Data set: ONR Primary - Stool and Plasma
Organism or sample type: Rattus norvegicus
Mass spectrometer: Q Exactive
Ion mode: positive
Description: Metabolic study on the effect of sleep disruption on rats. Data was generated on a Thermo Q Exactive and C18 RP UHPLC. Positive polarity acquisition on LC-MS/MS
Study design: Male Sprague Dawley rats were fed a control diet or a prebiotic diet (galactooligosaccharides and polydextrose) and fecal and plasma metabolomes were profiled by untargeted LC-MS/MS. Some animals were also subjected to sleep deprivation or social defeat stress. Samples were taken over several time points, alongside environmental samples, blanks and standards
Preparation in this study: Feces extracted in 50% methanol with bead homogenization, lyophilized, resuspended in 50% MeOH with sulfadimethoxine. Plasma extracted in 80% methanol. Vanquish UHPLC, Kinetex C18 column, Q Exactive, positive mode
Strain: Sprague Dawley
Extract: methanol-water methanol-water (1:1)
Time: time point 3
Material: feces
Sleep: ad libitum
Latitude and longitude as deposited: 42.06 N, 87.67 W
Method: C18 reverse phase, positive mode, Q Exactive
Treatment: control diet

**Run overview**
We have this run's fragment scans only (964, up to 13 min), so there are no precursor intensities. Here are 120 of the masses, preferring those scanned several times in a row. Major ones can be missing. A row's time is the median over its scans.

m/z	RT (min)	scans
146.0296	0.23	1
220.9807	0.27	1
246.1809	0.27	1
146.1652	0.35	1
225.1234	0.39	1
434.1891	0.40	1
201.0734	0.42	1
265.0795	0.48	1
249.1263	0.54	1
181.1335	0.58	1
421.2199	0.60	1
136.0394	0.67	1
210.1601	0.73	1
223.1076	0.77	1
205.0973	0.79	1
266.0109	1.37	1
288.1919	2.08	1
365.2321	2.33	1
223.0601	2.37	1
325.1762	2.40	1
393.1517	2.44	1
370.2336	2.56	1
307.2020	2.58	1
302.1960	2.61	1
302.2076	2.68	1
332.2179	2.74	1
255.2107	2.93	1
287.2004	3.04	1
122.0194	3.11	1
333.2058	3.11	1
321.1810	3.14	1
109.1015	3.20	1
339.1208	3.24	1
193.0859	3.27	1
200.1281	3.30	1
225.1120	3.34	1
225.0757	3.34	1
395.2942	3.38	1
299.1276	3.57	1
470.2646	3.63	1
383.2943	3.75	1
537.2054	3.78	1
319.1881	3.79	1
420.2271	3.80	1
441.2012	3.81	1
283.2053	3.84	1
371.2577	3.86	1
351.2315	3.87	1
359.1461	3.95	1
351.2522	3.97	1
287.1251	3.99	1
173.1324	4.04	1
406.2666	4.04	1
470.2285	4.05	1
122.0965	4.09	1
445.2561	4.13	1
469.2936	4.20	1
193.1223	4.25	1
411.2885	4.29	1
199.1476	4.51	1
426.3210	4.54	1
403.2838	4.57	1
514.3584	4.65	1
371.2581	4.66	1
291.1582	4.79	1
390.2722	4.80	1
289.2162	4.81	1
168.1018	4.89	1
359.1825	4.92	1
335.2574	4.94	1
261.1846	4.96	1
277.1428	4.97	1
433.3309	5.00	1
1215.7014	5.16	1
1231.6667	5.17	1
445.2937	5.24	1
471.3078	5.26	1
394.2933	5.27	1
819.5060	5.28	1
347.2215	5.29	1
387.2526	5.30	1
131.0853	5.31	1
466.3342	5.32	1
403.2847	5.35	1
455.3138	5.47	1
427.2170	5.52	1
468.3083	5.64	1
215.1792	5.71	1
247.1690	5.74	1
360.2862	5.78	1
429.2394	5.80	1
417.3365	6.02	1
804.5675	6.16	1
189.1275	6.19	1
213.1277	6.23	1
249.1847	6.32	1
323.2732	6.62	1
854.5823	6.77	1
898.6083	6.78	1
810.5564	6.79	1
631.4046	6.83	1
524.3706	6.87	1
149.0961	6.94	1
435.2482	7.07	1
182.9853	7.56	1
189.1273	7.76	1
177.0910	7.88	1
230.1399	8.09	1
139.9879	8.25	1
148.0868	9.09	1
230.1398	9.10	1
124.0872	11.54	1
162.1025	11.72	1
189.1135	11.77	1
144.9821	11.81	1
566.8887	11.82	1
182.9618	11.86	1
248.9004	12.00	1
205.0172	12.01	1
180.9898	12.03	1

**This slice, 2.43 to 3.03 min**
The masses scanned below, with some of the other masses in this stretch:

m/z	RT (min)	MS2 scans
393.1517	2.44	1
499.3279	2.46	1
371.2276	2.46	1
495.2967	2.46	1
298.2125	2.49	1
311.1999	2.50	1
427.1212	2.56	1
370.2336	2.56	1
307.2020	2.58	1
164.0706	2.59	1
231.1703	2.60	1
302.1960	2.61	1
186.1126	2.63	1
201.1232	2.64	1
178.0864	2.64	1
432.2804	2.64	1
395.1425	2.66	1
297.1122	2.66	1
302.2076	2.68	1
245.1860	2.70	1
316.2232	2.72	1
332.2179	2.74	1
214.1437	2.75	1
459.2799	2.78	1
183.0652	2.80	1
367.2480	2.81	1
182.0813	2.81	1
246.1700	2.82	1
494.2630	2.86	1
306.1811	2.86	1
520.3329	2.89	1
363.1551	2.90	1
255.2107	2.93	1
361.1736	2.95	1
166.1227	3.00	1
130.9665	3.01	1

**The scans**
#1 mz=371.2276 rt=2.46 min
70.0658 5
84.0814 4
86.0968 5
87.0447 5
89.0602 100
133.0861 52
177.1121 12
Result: Peaks explained: 177.1121 C8H17O4+, 133.0861 C6H13O3+, 89.0602 C4H9O2+, 87.0447 C4H7O2+. [M+H]+ of C16H34O9: Octaethylene glycol, OCCOCCOCCOCCOCCOCCOCCOCCO.
Possible structures for C16H34O9 [M+H]+ (probability): 0.91 Octaethylene glycol, OCCOCCOCCOCCOCCOCCOCCOCCO; 0.09 none of these

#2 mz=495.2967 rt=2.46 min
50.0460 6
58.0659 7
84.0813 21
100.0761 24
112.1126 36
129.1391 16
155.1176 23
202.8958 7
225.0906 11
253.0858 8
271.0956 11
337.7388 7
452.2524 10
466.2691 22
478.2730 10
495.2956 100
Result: Assigned ions: 155.1176 C8H15N2O+, 112.1126 C7H14N+, 100.0761 C5H10NO+. Likely formula C28H38N4O4 ([M+H]+, ion C28H39N4O4+).
Possible structures for C28H38N4O4 [M+H]+ (probability): 0.13 O=C1CC2NCCCNCCCCN(CCCN1)C(=O)CCc1ccc(O)c(c1)Oc1ccc2cc1 (in silico); 0.03 O=C1CC(c2ccc(O)cc2)NCCCNCCCCN(C(=O)C=Cc2ccc(O)cc2)CCCN1; 0.84 none of these

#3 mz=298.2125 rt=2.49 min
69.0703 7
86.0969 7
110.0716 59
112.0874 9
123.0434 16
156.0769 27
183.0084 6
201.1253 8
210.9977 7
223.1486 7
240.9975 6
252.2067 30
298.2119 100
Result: Assigned ions: 252.2067 C14H26N3O+, 110.0716 C5H8N3+. Likely formula C15H27N3O3 ([M+H]+, ion C15H28N3O3+). Class: Carboxylic acids and derivatives.

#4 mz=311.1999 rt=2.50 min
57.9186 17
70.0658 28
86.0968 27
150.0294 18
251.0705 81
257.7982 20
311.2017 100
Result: Fragments with one fitting formula: 86.0968 C5H12N+, 70.0658 C4H8N+. Often a marker: 86.0968 (leucine or isoleucine immonium), 70.0658 (proline immonium); isomers are possible.

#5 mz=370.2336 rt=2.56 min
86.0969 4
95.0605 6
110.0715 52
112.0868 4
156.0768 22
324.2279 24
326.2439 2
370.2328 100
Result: Assigned ions: 324.2279 C17H30N3O3+, 156.0768 C6H10N3O2+, 112.0868 C5H10N3+, 110.0715 C5H8N3+, 95.0605 C5H7N2+, 86.0969 C5H12N+. Ion formula probably C18H32N3O5+.

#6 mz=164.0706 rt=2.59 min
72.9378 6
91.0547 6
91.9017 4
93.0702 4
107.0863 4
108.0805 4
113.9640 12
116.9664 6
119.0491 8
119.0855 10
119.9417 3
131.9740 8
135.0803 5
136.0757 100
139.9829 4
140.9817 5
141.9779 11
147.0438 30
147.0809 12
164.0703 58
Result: Fragment formulas: 147.0438 C9H7O2+, 136.0757 C8H10NO+, 119.0491 C8H7O+, 91.0547 C7H7+. Ion formula C9H10NO2+; adduct and structure open.
Possible structures for C9H11NO3 [M+H-H2O]+ (probability): 0.15 Tyrosine, NC(Cc1ccc(O)cc1)C(=O)O; 0.05 2-(2-imino-6-oxocyclohexylidene)propanoic acid, CC(C(=O)O)=C1C(=N)CCCC1=O; 0.04 CC(=O)c1c(CO)cnc(C)c1O; 0.03 3-Hydroxyphenylalanine, NC(Cc1cccc(O)c1)C(=O)O; 0.73 none of these

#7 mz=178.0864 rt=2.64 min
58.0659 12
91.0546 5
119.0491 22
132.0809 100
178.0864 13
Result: Fragments: 132.0809 C9H10N+, 119.0491 C8H7O+, 58.0659 C3H8N+. Likely formula C10H11NO2 ([M+H]+, ion C10H12NO2+).
Possible structures for C10H11NO2 [M+H]+ (probability): 0.12 1,2,3,4-Tetrahydroisoquinoline-3-carboxylic acid, O=C(O)C1Cc2ccccc2CN1; 0.03 O=C(O)C1NCCc2ccccc21; 0.85 none of these

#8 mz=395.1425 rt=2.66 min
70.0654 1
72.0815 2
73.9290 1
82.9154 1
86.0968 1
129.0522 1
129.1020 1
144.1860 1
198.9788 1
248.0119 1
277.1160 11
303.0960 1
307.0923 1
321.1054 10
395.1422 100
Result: Fragments with one fitting formula: 86.0968 C5H12N+, 72.0815 C4H10N+, 70.0654 C4H8N+. Formula candidates: C16H24N2NaO8+, score 0.36.

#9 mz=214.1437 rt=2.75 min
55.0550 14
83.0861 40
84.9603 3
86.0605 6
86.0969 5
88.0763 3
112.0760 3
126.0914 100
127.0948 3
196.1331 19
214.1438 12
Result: Assigned product ions: 196.1331 C11H18NO2+, 126.0914 C7H12NO+, 83.0861 C6H11+, 55.0550 C4H7+. Ion formula C11H20NO3+; adduct and structure open.

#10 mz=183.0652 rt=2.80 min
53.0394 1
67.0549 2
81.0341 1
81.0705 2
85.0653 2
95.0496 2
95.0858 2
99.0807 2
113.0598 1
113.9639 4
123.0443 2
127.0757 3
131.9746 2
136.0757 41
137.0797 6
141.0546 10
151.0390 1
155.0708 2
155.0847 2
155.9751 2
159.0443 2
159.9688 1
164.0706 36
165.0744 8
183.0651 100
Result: Mass differences fit C2H2O to 141.0546. Fragments: 141.0546 C7H9O3+, 127.0757 C7H11O2+, 95.0496 C6H7O+, 81.0705 C6H9+. Ion formula probably C9H11O4+.

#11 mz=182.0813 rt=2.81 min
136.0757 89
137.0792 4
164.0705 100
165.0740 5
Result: Assigned ions: 164.0705 C9H10NO2+, 136.0757 C8H10NO+. Likely formula C9H11NO3 ([M+H]+, ion C9H12NO3+).
Possible structures for C9H11NO3 [M+H]+ (probability): 0.13 Tyrosine, NC(Cc1ccc(O)cc1)C(=O)O; 0.87 none of these

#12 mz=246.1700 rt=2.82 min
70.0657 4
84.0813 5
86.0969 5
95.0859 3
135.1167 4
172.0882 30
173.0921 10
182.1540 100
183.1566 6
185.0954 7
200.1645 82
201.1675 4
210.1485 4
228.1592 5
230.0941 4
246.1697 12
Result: Fragments: 228.1592 C12H22NO3+, 200.1645 C11H22NO2+, 182.1540 C11H20NO+, 86.0969 C5H12N+. Ion formula C12H24NO4+; adduct and structure open.

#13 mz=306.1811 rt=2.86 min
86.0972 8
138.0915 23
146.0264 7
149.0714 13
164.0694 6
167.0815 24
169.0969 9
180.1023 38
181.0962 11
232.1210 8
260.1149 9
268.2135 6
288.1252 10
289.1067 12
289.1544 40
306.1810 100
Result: Fragment formulas: 289.1544 C16H21N2O3+, 180.1023 C10H14NO2+, 169.0969 C8H13N2O2+, 167.0815 C8H11N2O2+, 149.0714 C8H9N2O+, 138.0915 C8H12NO+. Ion formula probably C16H24N3O3+.

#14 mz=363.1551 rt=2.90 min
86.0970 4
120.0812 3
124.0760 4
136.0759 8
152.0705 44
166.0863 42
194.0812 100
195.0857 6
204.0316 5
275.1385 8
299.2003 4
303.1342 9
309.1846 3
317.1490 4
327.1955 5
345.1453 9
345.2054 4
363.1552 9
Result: Fragment formulas: 345.1453 C18H21N2O5+, 194.0812 C10H12NO3+, 166.0863 C9H12NO2+, 152.0705 C8H10NO2+. Ion formula probably C18H23N2O6+.

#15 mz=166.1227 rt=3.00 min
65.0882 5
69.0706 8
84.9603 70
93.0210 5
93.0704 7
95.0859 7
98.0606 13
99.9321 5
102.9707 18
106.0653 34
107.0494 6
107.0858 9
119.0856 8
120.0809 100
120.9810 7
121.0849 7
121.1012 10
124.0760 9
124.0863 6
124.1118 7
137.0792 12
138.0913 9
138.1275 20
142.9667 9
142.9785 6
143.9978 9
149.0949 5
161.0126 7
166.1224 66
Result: Assigned product ions: 120.0809 C8H10N+, 106.0653 C7H8N+. Ion formula C10H16NO+; adduct and structure open.

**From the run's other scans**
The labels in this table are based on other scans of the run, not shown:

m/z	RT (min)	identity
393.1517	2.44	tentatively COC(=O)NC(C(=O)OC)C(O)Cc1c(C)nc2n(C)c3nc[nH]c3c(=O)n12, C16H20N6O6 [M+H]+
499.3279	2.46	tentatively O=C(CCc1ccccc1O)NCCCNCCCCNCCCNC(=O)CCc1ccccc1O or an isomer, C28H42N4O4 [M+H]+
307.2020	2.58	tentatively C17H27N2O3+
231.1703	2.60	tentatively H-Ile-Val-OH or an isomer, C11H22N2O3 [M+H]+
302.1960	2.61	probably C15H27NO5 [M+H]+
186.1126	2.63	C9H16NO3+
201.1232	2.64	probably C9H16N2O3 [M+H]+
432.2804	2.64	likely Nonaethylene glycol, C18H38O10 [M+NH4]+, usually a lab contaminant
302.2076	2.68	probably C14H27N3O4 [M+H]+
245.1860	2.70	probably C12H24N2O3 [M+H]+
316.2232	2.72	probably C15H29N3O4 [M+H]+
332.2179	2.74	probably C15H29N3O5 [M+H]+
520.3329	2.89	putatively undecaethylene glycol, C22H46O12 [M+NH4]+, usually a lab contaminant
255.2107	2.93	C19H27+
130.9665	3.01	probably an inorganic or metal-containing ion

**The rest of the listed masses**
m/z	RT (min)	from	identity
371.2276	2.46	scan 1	Octaethylene glycol, C16H34O9 [M+H]+, usually a lab contaminant
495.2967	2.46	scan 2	probably C28H38N4O4 [M+H]+
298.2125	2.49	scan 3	probably C15H27N3O3 [M+H]+
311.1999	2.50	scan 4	unassigned
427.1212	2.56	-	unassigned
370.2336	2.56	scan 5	tentatively C18H32N3O5+
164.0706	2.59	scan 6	C9H10NO2+
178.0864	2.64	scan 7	probably C10H11NO2 [M+H]+
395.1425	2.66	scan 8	unassigned
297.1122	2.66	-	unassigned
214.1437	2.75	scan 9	C11H20NO3+
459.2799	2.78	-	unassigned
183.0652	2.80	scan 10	tentatively C9H11O4+
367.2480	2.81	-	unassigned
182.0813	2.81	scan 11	probably C9H11NO3 [M+H]+
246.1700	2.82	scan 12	C12H24NO4+
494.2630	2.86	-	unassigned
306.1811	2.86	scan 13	tentatively C16H24N3O3+
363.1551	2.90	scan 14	tentatively C18H23N2O6+
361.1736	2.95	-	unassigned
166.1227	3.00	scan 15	C10H16NO+